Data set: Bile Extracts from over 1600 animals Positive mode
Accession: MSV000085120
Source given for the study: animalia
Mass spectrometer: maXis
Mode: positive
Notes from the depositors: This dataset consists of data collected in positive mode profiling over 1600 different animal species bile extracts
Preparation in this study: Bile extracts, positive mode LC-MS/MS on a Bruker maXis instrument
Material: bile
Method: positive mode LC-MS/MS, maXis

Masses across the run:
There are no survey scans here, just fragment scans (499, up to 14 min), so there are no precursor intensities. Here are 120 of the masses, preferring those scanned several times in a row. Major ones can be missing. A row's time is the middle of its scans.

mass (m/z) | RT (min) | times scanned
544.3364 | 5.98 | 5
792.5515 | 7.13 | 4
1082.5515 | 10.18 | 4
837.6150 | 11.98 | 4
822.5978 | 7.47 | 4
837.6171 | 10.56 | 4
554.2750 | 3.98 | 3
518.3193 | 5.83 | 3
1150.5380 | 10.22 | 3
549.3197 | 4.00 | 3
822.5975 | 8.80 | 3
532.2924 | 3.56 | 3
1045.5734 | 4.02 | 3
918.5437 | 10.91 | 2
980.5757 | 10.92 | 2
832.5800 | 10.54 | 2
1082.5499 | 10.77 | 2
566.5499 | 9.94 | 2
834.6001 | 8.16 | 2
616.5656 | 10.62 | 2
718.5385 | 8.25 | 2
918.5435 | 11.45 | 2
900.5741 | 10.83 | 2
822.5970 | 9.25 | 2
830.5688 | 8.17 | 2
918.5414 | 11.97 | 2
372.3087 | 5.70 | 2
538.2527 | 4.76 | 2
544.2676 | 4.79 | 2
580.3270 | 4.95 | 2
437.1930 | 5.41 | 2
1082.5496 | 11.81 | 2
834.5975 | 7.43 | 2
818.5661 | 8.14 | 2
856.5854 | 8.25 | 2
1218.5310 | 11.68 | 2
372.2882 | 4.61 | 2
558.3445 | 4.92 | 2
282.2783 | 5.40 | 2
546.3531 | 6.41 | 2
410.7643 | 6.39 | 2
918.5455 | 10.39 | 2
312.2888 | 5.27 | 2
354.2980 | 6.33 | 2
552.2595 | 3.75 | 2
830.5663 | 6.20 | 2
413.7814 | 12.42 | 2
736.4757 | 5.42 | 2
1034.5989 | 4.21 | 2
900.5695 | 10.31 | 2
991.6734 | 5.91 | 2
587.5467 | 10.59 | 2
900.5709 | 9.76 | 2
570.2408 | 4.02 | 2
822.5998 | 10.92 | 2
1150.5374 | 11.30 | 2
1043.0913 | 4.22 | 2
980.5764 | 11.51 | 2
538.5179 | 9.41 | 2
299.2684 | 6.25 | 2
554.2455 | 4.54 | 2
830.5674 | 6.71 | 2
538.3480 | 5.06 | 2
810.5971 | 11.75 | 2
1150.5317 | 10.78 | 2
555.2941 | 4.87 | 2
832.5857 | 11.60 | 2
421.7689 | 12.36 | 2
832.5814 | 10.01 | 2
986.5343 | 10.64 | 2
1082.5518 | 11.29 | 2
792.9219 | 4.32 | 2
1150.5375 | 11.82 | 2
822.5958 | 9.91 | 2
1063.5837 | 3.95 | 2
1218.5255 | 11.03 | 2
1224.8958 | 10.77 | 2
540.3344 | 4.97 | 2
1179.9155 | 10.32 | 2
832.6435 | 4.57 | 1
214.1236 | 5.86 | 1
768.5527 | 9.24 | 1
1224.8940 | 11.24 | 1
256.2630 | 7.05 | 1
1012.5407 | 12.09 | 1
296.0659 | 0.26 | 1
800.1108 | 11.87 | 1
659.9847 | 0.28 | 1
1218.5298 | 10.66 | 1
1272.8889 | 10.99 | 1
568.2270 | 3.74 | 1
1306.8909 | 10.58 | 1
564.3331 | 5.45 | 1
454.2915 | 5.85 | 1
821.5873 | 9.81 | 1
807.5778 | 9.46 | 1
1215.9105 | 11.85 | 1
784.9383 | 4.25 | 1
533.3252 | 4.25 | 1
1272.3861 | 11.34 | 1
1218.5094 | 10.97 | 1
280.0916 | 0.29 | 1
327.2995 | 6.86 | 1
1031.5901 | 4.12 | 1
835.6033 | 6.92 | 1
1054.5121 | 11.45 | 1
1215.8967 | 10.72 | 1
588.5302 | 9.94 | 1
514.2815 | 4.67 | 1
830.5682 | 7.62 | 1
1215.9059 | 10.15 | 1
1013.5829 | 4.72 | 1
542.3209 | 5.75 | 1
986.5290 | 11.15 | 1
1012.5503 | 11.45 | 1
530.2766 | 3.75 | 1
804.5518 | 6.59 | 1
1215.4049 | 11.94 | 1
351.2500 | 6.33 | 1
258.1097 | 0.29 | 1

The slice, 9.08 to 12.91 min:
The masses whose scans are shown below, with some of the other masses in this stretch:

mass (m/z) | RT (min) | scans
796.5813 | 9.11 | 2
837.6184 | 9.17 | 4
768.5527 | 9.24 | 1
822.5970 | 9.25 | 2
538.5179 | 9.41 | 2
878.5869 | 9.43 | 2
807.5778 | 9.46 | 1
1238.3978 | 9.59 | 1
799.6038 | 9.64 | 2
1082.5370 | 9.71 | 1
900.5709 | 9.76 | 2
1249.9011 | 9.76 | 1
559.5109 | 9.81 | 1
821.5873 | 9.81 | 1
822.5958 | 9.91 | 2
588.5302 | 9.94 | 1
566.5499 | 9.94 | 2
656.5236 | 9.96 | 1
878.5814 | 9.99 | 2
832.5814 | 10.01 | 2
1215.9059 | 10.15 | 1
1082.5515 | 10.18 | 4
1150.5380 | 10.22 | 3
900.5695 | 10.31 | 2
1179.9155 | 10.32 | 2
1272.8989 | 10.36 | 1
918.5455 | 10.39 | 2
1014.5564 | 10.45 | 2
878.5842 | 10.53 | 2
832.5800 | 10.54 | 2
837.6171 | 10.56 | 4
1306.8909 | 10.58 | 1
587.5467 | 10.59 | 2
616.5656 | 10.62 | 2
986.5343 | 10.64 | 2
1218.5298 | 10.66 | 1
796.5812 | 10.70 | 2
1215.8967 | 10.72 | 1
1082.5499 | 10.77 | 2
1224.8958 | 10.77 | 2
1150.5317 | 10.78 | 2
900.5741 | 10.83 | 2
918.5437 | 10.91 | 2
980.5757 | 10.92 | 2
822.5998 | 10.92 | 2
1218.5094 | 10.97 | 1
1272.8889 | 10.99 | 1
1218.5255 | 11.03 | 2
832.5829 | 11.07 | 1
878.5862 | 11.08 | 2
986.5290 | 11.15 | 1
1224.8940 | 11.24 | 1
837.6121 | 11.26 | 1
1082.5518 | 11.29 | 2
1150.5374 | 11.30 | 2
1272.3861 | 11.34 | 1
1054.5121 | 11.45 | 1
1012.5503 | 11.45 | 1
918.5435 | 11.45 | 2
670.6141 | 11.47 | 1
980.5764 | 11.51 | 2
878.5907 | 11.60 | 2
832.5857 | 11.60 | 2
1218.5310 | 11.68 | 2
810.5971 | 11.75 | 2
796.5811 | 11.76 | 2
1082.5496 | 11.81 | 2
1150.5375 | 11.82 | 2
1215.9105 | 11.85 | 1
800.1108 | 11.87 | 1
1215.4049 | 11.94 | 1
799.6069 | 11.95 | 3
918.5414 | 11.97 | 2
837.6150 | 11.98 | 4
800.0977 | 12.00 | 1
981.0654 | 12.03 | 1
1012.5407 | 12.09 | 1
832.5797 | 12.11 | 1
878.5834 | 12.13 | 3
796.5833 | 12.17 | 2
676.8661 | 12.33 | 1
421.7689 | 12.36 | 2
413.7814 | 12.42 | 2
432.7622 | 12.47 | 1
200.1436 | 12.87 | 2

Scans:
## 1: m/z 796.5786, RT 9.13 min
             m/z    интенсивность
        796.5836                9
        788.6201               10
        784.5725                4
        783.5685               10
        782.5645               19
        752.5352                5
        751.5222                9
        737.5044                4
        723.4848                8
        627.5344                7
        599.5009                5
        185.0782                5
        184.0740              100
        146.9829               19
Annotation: Ion C45H83NO8P+, likely [M+H]+ of C45H82NO8P; structure open. Likely class: Glycerophospholipids. This scan alone may not settle the call.
Assigned peaks:
- 599.5009: C39H67O4+ (loss of C6H16NO4P)
- 627.5344: C41H71O4+ (loss of C4H12NO4P)
- 737.5044: C42H74O8P+ (loss of C3H9N)
- 751.5222: C43H76O8P+ (loss of C2H7N)
- 782.5645: C44H81NO8P+ (loss of CH2)
- 796.5836: C45H83NO8P+ precursor

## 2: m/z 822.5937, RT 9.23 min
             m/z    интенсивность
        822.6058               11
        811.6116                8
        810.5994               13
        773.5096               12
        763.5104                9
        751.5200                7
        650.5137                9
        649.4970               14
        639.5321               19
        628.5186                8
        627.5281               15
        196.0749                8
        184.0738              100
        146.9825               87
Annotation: Ion formula probably C47H85NO8P+.
Assigned peaks:
- 196.0749: C13H10NO+
- 650.5137: C35H73NO7P+ (loss of C12H12O)
- 751.5200: C43H76O8P+ (loss of C4H9N)
- 822.6058: C47H85NO8P+ precursor

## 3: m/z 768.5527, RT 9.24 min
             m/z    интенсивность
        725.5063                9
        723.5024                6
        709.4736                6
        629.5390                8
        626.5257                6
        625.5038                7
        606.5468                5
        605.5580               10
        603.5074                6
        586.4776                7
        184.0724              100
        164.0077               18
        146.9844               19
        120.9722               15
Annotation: Ion C43H79NO8P+, likely [M+H]+ of C43H78NO8P; structure open. Likely class: Glycerophospholipids.
Assigned peaks:
- 184.0724: C5H15NO4P+
- 606.5468: C38H72NO4+ (loss of C5H7O4P)
- 626.5257: C37H73NO4P+ (loss of C6H6O4)
- 709.4736: C40H70O8P+ (loss of C3H9N)
- 725.5063: C41H74O8P+ (loss of C2H5N)

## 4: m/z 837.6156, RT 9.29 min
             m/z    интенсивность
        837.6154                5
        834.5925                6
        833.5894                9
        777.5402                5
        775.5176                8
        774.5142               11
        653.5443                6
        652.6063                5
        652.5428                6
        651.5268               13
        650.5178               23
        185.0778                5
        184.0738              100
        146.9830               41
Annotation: Ion formula probably C47H86N2O8P+. This ion alone may not settle the call.
Assigned peaks:
- 777.5402: C45H78O8P+ (loss of C2H8N2)
- 837.6154: C47H86N2O8P+ precursor

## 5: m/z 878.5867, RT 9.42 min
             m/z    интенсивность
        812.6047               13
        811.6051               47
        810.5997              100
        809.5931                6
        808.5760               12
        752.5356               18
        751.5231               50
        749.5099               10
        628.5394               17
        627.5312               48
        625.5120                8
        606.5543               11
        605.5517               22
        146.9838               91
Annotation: Ion formula probably C47H86NNaO10P+. This ion alone may not settle the call.

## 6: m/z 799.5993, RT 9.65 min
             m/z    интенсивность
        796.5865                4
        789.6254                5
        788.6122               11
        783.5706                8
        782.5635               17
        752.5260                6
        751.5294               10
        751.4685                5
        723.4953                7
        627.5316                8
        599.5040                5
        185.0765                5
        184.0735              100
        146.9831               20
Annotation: Ion formula probably C42H85N2NaO8P+. This ion alone may not settle the call.
Assigned peaks:
- 782.5635: C42H82NNaO8P+ (loss of NH3)

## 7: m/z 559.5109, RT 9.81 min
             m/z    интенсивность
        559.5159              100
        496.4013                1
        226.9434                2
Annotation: Ion formula C34H68N2NaO2+; adduct and structure open. This ion alone may not settle the call.

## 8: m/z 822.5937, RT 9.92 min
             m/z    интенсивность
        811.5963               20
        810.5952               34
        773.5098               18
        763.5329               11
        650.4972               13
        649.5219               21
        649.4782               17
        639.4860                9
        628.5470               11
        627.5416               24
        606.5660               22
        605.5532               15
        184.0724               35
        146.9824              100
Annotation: Ion formula probably C47H85NO8P+. This scan alone may not settle the call.

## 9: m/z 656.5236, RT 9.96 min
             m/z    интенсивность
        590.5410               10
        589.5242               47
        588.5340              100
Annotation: Likely inorganic or metal-containing ion. This scan alone may not settle the call.

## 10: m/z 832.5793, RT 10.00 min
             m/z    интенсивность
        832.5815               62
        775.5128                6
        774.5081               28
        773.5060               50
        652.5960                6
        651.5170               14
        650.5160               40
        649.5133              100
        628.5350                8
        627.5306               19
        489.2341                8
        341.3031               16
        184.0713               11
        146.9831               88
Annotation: Ion formula probably C46H84NNaO8P+. Likely class: Glycerophospholipids.
Assigned peaks:
- 184.0713: C10H11NNaO+
- 341.3031: C21H41O3+
- 489.2341: C25H39NaO6P+
- 773.5060: C43H75NaO8P+ (loss of C3H9N)
- 774.5081: C42H74NNaO8P+ (loss of C4H10)
- 832.5815: C46H84NNaO8P+ precursor

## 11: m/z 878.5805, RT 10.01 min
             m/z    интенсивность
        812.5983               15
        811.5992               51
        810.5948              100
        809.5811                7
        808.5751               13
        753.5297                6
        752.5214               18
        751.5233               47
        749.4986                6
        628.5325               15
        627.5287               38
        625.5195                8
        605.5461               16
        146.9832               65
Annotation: Ion formula probably C47H86NNaO10P+. This ion alone may not settle the call.

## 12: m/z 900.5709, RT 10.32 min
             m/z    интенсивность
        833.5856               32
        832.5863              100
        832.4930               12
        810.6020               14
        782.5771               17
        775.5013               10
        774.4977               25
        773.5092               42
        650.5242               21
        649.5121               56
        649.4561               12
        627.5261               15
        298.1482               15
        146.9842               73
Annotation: Ion formula probably C49H84NNaO10P+. This ion alone may not settle the call.

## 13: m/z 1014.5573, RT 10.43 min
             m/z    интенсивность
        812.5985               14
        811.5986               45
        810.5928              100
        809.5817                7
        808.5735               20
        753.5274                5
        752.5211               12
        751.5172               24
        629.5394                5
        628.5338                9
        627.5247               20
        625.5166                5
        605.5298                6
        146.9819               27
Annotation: Ion formula probably C53H84NNaO14P+. What was isolated is the M+2 isotope of that ion.

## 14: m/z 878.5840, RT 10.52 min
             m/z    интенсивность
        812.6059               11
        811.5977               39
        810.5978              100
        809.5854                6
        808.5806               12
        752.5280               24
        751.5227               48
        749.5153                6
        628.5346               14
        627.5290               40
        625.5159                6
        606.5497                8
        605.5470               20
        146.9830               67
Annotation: Ion formula probably C47H86NNaO10P+. This ion alone may not settle the call.

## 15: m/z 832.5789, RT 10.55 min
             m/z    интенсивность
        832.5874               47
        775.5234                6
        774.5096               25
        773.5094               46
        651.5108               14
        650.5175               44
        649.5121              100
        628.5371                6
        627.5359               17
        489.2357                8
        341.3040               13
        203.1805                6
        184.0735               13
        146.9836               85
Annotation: Ion formula probably C46H84NNaO8P+. Likely class: Glycerophospholipids.
Assigned peaks:
- 203.1805: C15H23+
- 341.3040: C21H41O3+
- 489.2357: C25H39NaO6P+
- 773.5094: C43H75NaO8P+ (loss of C3H9N)
- 774.5096: C42H74NNaO8P+ (loss of C4H10)
- 775.5234: C43H77NaO8P+ (loss of C3H7N)
- 832.5874: C46H84NNaO8P+ precursor

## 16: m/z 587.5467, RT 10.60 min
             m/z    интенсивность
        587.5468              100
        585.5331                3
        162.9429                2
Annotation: Likely inorganic or metal-containing ion. This scan alone may not settle the call.

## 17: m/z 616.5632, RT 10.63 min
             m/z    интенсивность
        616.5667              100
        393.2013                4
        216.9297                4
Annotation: Ion formula probably C40H74NO3+. This scan alone may not settle the call.

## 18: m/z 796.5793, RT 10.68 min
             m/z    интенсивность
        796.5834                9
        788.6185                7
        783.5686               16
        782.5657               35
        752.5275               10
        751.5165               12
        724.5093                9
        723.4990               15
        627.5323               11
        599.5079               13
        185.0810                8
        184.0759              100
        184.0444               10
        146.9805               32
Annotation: Ion formula probably C45H83NO8P+.
Assigned peaks:
- 184.0759: C12H10NO+
- 599.5079: C39H67O4+ (loss of C6H16NO4P)
- 627.5323: C41H71O4+ (loss of C4H12NO4P)
- 723.4990: C41H72O8P+ (loss of C4H11N)
- 752.5275: C42H75NO8P+ (loss of C3H8)
- 782.5657: C44H81NO8P+ (loss of CH2)
- 796.5834: C45H83NO8P+ precursor

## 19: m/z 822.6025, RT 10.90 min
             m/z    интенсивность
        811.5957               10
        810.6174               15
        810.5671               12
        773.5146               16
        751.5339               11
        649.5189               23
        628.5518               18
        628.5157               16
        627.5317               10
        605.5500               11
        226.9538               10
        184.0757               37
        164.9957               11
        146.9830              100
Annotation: Ion formula probably C47H85NO8P+.
Assigned peaks:
- 164.9957: C4H6O5P+
- 184.0757: C12H10NO+
- 605.5500: C39H73O4+
- 627.5317: C41H71O4+ (loss of C6H14NO4P)
- 649.5189: C36H74O7P+ (loss of C11H11NO)

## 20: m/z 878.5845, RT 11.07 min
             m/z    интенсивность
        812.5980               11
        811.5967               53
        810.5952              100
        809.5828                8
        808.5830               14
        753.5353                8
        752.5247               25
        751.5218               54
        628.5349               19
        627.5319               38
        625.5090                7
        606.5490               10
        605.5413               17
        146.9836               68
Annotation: Ion formula probably C47H86NNaO10P+. This ion alone may not settle the call.

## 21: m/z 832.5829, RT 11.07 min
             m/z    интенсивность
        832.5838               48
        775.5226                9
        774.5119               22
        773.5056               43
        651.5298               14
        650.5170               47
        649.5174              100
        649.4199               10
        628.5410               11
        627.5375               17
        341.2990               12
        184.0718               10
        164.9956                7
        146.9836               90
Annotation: Ion formula probably C46H84NNaO8P+. Likely class: Glycerophospholipids.
Assigned peaks:
- 627.5375: C41H71O4+
- 773.5056: C43H75NaO8P+ (loss of C3H9N)
- 775.5226: C43H77NaO8P+ (loss of C3H7N)
- 832.5838: C46H84NNaO8P+ precursor

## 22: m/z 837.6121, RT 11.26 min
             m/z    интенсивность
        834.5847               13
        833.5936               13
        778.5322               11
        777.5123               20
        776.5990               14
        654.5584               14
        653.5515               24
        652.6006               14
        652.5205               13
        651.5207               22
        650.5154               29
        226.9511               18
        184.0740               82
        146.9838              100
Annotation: Ion formula probably C47H86N2O8P+.
Assigned peaks:
- 650.5154: C35H73NO7P+ (loss of C12H13NO)
- 652.6006: C44H78NO2+ (loss of C3H8NO6P)
- 778.5322: C44H77NO8P+ (loss of C3H9N)

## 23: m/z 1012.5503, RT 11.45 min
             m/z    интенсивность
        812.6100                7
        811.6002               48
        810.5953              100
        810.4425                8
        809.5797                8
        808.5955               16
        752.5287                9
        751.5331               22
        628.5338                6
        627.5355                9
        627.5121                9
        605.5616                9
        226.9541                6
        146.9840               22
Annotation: Ion formula probably C53H84NNaO14P+.
Possible structures for C53H84NO14P [M+Na]+ (probability):
- Ridaforolimus, COC1CC2CCC(C)C(O)(O2)C(=O)C(=O)N2CCCCC2C(=O)OC(C(C)CC2CCC(OP(C)(C)=O)C(OC)C2)CC(=O)C(C)C=C(C)C(O)C(OC)C(=O)C(C)CC(C)C=CC=CC=C1C (0.47)
- something else (0.53)

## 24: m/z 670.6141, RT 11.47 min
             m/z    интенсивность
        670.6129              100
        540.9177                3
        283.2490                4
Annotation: Likely the lipid Cer 42:2;O2 (C42H81NO3, [M+Na]+). This ion alone may not settle the call.

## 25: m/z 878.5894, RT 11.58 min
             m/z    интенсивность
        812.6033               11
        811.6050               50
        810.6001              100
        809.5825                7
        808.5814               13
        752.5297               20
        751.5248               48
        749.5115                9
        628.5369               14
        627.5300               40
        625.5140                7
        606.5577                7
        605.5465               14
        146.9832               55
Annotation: Ion formula probably C47H86NNaO10P+. This ion alone may not settle the call.

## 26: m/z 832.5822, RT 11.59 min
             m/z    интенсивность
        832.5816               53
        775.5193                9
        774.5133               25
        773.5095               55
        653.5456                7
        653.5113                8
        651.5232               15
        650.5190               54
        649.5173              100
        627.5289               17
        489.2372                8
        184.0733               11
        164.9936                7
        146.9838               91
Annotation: Ion formula probably C46H84NNaO8P+. Likely class: Glycerophospholipids.
Assigned peaks:
- 489.2372: C25H39NaO6P+
- 773.5095: C43H75NaO8P+ (loss of C3H9N)
- 832.5816: C46H84NNaO8P+ precursor

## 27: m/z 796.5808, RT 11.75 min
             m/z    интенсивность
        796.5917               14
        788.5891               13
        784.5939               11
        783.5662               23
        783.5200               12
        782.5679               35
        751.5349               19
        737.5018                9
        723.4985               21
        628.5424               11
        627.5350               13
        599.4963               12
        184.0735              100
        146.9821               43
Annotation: Ion formula probably C45H83NO8P+.
Assigned peaks:
- 184.0735: C5H15NO4P+
- 627.5350: C41H71O4+ (loss of C4H12NO4P)
- 723.4985: C41H72O8P+ (loss of C4H11N)
- 782.5679: C44H81NO8P+ (loss of CH2)
- 796.5917: C45H83NO8P+ precursor

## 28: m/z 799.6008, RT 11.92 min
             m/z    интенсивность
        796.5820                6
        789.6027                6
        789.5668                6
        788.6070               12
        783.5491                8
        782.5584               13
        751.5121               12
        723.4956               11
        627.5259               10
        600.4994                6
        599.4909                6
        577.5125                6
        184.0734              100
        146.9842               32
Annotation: Ion formula probably C44H84N2O8P+. This ion alone may not settle the call.
Assigned peaks:
- 184.0734: C5H15NO4P+
- 600.4994: C38H66NO4+

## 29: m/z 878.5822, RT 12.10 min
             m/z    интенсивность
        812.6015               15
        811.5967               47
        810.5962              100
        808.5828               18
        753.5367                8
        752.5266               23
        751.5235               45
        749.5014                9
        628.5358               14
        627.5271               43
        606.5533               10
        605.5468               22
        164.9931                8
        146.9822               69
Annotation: Ion formula probably C47H86NNaO10P+. This ion alone may not settle the call.
Assigned peaks:
- 628.5358: C35H76NNaO4P+

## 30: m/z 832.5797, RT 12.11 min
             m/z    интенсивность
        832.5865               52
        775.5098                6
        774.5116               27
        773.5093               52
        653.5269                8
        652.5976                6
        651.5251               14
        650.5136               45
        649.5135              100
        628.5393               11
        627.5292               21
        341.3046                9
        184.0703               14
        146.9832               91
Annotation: Ion formula probably C46H84NNaO8P+. Likely class: Glycerophospholipids.
Assigned peaks:
- 341.3046: C21H41O3+
- 773.5093: C43H75NaO8P+ (loss of C3H9N)
- 832.5865: C46H84NNaO8P+ precursor

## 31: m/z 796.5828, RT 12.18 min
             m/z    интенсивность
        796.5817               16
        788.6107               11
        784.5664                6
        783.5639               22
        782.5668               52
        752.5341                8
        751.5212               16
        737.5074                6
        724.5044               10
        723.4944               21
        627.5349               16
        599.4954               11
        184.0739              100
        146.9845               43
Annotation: Ion formula probably C45H83NO8P+.
Assigned peaks:
- 627.5349: C41H71O4+ (loss of C4H12NO4P)
- 723.4944: C41H72O8P+ (loss of C4H11N)
- 737.5074: C42H74O8P+ (loss of C3H9N)
- 751.5212: C43H76O8P+ (loss of C2H7N)
- 782.5668: C44H81NO8P+ (loss of CH2)
- 796.5817: C45H83NO8P+ precursor

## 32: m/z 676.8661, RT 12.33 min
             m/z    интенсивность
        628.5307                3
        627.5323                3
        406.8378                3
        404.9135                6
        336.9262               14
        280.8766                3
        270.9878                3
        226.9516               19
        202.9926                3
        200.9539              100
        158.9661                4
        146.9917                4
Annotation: Likely inorganic or metal-containing ion.

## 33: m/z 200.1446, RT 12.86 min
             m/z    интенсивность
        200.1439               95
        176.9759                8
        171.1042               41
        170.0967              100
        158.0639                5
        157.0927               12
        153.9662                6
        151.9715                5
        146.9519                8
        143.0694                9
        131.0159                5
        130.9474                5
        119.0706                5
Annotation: Ion formula probably C14H18N+. This scan alone may not settle the call.
Assigned peaks:
- 170.0967: C12H12N+ (loss of C2H6)
- 200.1439: C14H18N+ precursor

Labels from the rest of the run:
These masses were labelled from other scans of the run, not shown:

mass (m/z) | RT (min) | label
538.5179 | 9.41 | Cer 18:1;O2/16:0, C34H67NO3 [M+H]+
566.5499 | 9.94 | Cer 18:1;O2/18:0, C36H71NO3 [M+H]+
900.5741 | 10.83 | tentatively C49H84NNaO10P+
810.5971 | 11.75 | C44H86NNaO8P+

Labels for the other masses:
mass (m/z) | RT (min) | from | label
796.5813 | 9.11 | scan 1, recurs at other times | probably C45H82NO8P [M+H]+ (perhaps background, or a peak's tail)
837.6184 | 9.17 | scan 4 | tentatively C47H86N2O8P+
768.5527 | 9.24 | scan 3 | probably C43H78NO8P [M+H]+
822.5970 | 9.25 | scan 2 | tentatively C47H85NO8P+
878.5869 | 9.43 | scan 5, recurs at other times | tentatively C47H86NNaO10P+ (perhaps background, or a peak's tail)
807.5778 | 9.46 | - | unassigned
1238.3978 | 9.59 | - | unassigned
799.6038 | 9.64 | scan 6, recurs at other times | tentatively C42H85N2NaO8P+ (perhaps background, or a peak's tail)
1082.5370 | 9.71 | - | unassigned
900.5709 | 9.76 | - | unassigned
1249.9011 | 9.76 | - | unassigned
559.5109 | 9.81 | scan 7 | probably C34H68N2NaO2+
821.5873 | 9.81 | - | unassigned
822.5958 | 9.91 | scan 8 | tentatively C47H85NO8P+
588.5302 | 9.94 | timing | probably [M+Na]+ of the molecule that gives 566.5499 (Cer 18:1;O2/18:0)
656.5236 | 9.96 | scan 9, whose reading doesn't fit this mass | unassigned
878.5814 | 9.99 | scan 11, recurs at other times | tentatively C47H86NNaO10P+ (perhaps background, or a peak's tail)
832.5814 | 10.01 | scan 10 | tentatively C46H84NNaO8P+
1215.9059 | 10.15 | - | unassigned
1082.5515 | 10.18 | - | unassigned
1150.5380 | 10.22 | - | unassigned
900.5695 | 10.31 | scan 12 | tentatively C49H84NNaO10P+
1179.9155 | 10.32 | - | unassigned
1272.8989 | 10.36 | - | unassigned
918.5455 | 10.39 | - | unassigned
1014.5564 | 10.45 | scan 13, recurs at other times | perhaps an isotope peak of C53H84NNaO14P+ (perhaps background, or a peak's tail)
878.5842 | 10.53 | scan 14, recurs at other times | tentatively C47H86NNaO10P+ (perhaps background, or a peak's tail)
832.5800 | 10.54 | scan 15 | tentatively C46H84NNaO8P+
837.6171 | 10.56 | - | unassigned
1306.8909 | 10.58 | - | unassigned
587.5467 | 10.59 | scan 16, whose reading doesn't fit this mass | unassigned
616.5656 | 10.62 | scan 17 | tentatively C40H74NO3+
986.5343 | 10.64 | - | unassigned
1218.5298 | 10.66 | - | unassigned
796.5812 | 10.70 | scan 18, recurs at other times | tentatively C45H83NO8P+ (perhaps background, or a peak's tail)
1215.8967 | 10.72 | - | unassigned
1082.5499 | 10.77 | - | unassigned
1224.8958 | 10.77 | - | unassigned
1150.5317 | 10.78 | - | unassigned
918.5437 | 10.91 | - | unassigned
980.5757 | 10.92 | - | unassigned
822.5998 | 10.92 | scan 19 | tentatively C47H85NO8P+
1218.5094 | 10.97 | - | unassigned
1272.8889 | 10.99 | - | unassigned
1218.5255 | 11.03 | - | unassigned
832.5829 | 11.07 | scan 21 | tentatively C46H84NNaO8P+
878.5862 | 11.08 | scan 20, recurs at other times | tentatively C47H86NNaO10P+ (perhaps background, or a peak's tail)
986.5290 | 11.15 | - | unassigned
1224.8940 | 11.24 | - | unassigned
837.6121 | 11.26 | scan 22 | tentatively C47H86N2O8P+
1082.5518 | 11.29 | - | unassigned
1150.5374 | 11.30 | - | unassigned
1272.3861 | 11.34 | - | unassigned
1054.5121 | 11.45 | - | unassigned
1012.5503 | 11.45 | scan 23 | tentatively C53H84NNaO14P+
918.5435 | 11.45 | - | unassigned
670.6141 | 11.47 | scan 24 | likely Cer 42:2;O2, C42H81NO3 [M+Na]+
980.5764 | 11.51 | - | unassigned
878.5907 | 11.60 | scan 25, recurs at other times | tentatively C47H86NNaO10P+ (perhaps background, or a peak's tail)
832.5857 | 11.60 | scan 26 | tentatively C46H84NNaO8P+
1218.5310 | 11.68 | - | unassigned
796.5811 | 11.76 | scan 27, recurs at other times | tentatively C45H83NO8P+ (perhaps background, or a peak's tail)
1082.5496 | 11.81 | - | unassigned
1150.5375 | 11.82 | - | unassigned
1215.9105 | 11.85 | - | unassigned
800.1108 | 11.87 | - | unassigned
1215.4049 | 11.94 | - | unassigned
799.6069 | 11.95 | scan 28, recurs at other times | tentatively C44H84N2O8P+ (perhaps background, or a peak's tail)
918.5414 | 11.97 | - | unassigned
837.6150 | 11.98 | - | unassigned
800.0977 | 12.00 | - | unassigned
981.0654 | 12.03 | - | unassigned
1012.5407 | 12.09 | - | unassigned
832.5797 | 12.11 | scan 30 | tentatively C46H84NNaO8P+
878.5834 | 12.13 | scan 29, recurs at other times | tentatively C47H86NNaO10P+ (perhaps background, or a peak's tail)
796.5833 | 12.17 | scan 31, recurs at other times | tentatively C45H83NO8P+ (perhaps background, or a peak's tail)
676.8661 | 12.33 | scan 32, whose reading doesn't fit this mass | unassigned
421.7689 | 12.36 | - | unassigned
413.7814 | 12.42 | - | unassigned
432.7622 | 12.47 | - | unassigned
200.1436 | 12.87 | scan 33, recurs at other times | tentatively C14H18N+ (perhaps background, or a peak's tail)

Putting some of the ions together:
- At 9.94 min, 2 masses probably come from one molecule, Cer 18:1;O2/18:0 (C36H71NO3): 566.5499 [M+H]+ and 588.5302 [M+Na]+.